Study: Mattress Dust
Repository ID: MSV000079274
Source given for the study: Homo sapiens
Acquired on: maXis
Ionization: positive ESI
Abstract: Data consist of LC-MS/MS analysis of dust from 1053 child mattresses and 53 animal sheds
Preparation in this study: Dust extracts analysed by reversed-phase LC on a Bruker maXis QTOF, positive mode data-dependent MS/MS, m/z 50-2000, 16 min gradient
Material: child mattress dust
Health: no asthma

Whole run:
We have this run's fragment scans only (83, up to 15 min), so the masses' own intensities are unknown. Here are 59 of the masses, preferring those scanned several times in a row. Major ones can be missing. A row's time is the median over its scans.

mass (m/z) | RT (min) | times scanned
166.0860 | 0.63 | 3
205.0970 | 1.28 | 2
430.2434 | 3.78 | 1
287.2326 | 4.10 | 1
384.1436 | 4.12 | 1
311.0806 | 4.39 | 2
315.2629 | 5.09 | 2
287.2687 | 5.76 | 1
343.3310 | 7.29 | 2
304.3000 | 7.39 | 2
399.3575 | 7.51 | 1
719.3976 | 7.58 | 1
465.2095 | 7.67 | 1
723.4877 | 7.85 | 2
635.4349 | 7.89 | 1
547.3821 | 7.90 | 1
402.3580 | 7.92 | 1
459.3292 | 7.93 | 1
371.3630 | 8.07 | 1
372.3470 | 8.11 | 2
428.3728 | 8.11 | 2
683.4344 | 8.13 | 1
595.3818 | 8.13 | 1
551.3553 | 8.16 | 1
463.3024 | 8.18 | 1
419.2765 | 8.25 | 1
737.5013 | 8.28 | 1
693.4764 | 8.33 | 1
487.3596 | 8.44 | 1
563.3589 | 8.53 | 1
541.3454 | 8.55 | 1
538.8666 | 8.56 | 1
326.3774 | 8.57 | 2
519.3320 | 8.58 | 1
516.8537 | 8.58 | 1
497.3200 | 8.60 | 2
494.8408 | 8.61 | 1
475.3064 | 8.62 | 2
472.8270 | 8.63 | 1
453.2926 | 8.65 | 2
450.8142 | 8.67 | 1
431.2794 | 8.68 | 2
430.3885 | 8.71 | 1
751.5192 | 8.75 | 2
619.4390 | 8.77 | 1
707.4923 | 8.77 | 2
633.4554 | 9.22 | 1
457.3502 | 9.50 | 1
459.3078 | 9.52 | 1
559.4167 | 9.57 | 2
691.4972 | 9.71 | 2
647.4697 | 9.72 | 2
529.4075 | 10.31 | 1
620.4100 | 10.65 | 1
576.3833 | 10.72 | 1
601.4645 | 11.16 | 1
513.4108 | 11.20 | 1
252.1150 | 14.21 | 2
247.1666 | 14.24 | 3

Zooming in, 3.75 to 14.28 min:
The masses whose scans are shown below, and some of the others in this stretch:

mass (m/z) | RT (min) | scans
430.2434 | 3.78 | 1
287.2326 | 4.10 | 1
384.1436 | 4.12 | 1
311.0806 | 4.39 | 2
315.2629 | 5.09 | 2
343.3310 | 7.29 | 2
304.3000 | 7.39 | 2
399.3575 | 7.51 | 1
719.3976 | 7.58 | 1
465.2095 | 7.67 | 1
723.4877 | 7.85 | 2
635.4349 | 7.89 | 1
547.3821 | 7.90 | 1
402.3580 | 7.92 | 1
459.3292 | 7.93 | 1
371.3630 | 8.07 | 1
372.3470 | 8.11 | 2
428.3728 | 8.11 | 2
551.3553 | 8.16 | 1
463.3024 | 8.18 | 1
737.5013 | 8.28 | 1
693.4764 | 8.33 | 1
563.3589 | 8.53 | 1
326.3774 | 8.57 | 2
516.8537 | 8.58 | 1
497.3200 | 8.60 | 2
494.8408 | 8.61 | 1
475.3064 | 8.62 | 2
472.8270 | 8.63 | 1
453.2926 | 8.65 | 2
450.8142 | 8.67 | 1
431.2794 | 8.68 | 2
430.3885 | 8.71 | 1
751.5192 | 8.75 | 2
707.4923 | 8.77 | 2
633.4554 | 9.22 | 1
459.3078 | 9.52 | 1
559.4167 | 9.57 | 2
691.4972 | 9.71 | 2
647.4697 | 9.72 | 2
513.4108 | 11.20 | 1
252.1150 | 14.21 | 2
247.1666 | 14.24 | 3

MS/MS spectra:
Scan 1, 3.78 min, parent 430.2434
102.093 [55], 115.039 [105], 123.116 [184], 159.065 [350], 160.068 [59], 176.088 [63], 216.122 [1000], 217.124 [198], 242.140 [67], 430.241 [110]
[M+H]+ of C21H35NO8, probably COC(=O)CCC(=O)OCCN1C(C)(C)CC(OC(=O)CCC(=O)OC)CC1(C)C. Class: Carboxylic acids and derivatives.
Ranked candidates for C21H35NO8 [M+H]+: 0.78 COC(=O)CCC(=O)OCCN1C(C)(C)CC(OC(=O)CCC(=O)OC)CC1(C)C; 0.22 something else
Annotated peaks: 430.241 precursor; 242.140 C12H20NO4+; 216.122 C10H18NO4+; 159.065 C7H11O4+ (piece *CCOC(=O)CCC(=O)OC); 123.116 C9H15+; 115.039 C5H7O3+ (piece *C(=O)CCC(=O)OC); 102.093 C5H12NO+

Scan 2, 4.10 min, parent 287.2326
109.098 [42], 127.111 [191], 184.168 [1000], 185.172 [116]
[M+H]+ of C15H30N2O3, probably carboxymethyl-dimethyl-[3-(octanoylamino)propyl]azanium, CCCCCCCC(=O)NCCC[N+](C)(C)CC(=O)[O-].
Ranked candidates for C15H30N2O3 [M+H]+: 0.82 carboxymethyl-dimethyl-[3-(octanoylamino)propyl]azanium, CCCCCCCC(=O)NCCC[N+](C)(C)CC(=O)[O-]; 0.18 something else
Annotated peaks: 184.168 C11H22NO+ (piece *CCCNC(=O)CCCCCCC); 127.111 C8H15O+ (piece *C(=O)CCCCCCC)

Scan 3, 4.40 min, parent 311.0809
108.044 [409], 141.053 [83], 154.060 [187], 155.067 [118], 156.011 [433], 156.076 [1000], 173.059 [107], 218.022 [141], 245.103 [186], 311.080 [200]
[M+H]+ of C12H14N4O4S, probably Sulfadimethoxine, COc1cc(NS(=O)(=O)c2ccc(N)cc2)nc(OC)n1. Class: Benzene and substituted derivatives.
Ranked candidates for C12H14N4O4S [M+H]+: 0.78 Sulfadimethoxine, COc1cc(NS(=O)(=O)c2ccc(N)cc2)nc(OC)n1; 0.09 sulphamoprine, COc1cc(OC)nc(NS(=O)(=O)c2ccc(N)cc2)n1; 0.05 Sulfadoxine, COc1ncnc(NS(=O)(=O)c2ccc(N)cc2)c1OC; 0.08 something else
Annotated peaks: 311.080 precursor; 245.103 C12H13N4O2+ loss of H2O2S; 156.076 C6H10N3O2+ (piece *Nc1cc(OC)nc(OC)n1); 156.011 C6H6NO2S+ (piece *S(=O)(=O)c1ccc(N)cc1); 154.060 C6H8N3O2+ (piece *Nc1cc(OC)nc(OC)n1); 108.044 C6H6NO+

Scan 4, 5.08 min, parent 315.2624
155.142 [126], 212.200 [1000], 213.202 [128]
Tentatively 2-[3-(decanoylamino)propyl-dimethylazaniumyl]acetate, CCCCCCCCCC(=O)NCCC[N+](C)(C)CC(=O)[O-] (C17H34N2O3, [M+H]+).
Ranked candidates for C17H34N2O3 [M+H]+: 0.54 2-[3-(decanoylamino)propyl-dimethylazaniumyl]acetate, CCCCCCCCCC(=O)NCCC[N+](C)(C)CC(=O)[O-]; 0.46 something else
Annotated peaks: 212.200 C13H26NO+; 155.142 C10H19O+

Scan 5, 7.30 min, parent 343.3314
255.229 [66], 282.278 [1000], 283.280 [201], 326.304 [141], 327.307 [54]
Ion C20H43N2O2+, likely [M+H]+ of C20H42N2O2; structure open.
Annotated peaks: 326.304 C20H40NO2+ loss of NH3; 282.278 C18H36NO+ loss of C2H7NO; 255.229 C16H31O2+ loss of C4H12N2

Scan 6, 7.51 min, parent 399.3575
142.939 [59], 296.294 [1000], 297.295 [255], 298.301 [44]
Likely pendecamaine, CCCCCCCCCCCCCCCC(=O)NCCC[N+](C)(C)CC(=O)[O-] or a close isomer (C23H46N2O3, [M+H]+). Class: Carboxylic acids and derivatives.
Annotated peaks: 296.294 C19H38NO+

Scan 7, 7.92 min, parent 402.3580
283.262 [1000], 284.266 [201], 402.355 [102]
Likely 2-hexadecanoyloxyethyl-bis(2-hydroxyethyl)-methylazanium, CCCCCCCCCCCCCCCC(=O)OCC[N+](C)(CCO)CCO or a close isomer (C23H48NO4, [M]+).
Annotated peaks: 402.355 precursor; 283.262 C18H35O2+

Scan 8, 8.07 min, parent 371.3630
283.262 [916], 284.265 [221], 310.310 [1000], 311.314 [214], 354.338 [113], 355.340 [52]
Ion C22H47N2O2+, likely [M+H]+ of C22H46N2O2; structure open.
Annotated peaks: 354.338 C22H44NO2+ loss of NH3; 310.310 C20H40NO+ loss of C2H7NO; 283.262 C18H35O2+ loss of C4H12N2

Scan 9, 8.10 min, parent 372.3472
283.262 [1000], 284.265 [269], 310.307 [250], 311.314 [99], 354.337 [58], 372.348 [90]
Ion C22H46NO3+, likely [M+H]+ of C22H45NO3; structure open.
Ranked candidates for C22H46NO3 [M]+: 0.11 2-hexadecanoyloxyethyl-(2-hydroxyethyl)-dimethylazanium, CCCCCCCCCCCCCCCC(=O)OCC[N+](C)(C)CCO; 0.89 something else
Annotated peaks: 372.348 precursor; 354.337 C22H44NO2+ loss of H2O; 310.307 C20H40NO+ loss of C2H6O2; 283.262 C18H35O2+ loss of C4H11NO

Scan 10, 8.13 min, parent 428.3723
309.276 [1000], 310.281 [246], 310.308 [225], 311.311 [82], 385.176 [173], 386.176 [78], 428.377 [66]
The ion is C25H50NO4+. A better scan would help confirm this.
Annotated peaks: 428.377 precursor; 310.308 C20H40NO+; 309.276 C20H37O2+

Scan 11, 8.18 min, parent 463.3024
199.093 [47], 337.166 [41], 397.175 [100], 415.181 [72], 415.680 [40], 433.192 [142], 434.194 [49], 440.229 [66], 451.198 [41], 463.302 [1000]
Tentative composition C25H44NaO6+. Another ion of the same compound would help confirm this.

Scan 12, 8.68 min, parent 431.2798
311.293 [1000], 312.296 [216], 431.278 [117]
The ion is C26H39O5+. A better scan would help confirm this.

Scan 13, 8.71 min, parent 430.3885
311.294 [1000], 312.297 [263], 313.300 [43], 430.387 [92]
[M]+ of C25H52NO4; a weak lead is bis(2-hydroxyethyl)-methyl-(2-octadecanoyloxyethyl)azanium, CCCCCCCCCCCCCCCCCC(=O)OCC[N+](C)(CCO)CCO or something close to it.
Annotated peaks: 430.387 precursor; 311.294 C20H39O2+

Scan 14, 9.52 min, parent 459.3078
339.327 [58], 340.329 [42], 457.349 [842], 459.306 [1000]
Tentative composition C23H48KO6+. Another ion of the same compound would help confirm this.

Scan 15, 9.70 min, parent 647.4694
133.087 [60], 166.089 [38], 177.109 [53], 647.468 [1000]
The ion is C33H68NaO10+. Another ion of the same compound would help confirm this.

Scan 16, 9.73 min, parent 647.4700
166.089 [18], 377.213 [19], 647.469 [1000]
Ion C33H68NaO10+, likely [M+Na]+ of C33H68O10; structure open. Another ion of the same compound would help confirm this.
Annotated peaks: 647.469 precursor; 377.213 C16H34NaO8+

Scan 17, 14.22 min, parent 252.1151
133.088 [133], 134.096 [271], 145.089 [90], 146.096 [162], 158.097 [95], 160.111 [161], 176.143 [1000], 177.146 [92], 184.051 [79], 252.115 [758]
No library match. Ranked ion formulas (unconfirmed): C14H19ClNO+, score 0.41.

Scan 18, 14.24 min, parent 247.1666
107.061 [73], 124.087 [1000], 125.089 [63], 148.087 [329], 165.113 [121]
Tentative composition C12H19N6+.
Annotated peaks: 165.113 C8H13N4+ loss of C4H6N2; 148.087 C8H10N3+ loss of C4H9N3; 124.087 C6H10N3+; 107.061 C6H7N2+

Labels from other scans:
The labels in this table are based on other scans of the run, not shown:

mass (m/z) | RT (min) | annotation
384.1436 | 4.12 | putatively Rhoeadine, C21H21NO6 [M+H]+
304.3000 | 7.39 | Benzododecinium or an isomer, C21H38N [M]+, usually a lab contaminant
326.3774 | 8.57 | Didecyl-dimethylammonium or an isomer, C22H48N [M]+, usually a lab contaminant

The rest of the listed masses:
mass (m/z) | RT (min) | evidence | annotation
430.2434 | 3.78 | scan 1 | likely COC(=O)CCC(=O)OCCN1C(C)(C)CC(OC(=O)CCC(=O)OC)CC1(C)C, C21H35NO8 [M+H]+, usually a lab contaminant
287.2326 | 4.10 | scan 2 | likely carboxymethyl-dimethyl-[3-(octanoylamino)propyl]azanium, C15H30N2O3 [M+H]+, usually a lab contaminant
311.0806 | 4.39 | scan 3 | likely Sulfadimethoxine, C12H14N4O4S [M+H]+, often an added standard
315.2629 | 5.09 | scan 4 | tentatively 2-[3-(decanoylamino)propyl-dimethylazaniumyl]acetate, C17H34N2O3 [M+H]+, usually a lab contaminant
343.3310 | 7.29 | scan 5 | probably C20H42N2O2 [M+H]+
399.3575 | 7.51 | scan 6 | likely pendecamaine or an isomer, C23H46N2O3 [M+H]+, usually a lab contaminant
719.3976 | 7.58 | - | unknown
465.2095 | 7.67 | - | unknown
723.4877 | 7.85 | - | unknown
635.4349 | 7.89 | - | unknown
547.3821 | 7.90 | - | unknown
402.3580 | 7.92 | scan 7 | likely 2-hexadecanoyloxyethyl-bis(2-hydroxyethyl)-methylazanium or an isomer, C23H48NO4 [M]+, usually a lab contaminant
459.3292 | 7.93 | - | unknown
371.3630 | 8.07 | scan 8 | probably C22H46N2O2 [M+H]+
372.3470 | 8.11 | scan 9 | probably C22H45NO3 [M+H]+
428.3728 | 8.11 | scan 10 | probably C25H50NO4+
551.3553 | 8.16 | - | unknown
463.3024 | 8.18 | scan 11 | tentatively C25H44NaO6+
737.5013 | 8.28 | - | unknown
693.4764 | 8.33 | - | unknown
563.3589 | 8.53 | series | probably a PEG-type polymer or detergent, one of a series 44.026 Da apart in neutral mass
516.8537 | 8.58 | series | probably a PEG-type polymer or detergent, one of a series 44.026 Da apart in neutral mass
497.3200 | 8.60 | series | probably a PEG-type polymer or detergent, one of a series 44.026 Da apart in neutral mass
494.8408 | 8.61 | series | probably a PEG-type polymer or detergent, one of a series 44.026 Da apart in neutral mass
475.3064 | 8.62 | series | probably a PEG-type polymer or detergent, one of a series 44.026 Da apart in neutral mass
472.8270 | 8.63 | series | probably a PEG-type polymer or detergent, one of a series 44.026 Da apart in neutral mass
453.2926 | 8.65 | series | probably a PEG-type polymer or detergent, one of a series 44.026 Da apart in neutral mass
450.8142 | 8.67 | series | probably a PEG-type polymer or detergent, one of a series 44.026 Da apart in neutral mass
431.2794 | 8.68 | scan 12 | probably C26H39O5+, in a PEG-type series, so probably a contaminant
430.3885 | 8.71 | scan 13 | tentatively bis(2-hydroxyethyl)-methyl-(2-octadecanoyloxyethyl)azanium or an isomer, C25H52NO4 [M]+, usually a lab contaminant
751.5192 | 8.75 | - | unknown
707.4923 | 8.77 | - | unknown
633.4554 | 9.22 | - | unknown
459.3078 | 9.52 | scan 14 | tentatively C23H48KO6+
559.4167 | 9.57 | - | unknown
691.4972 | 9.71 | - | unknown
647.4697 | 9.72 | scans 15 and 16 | probably C33H68O10 [M+Na]+
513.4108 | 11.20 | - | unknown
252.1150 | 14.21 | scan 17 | unknown
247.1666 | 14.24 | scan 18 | tentatively C12H19N6+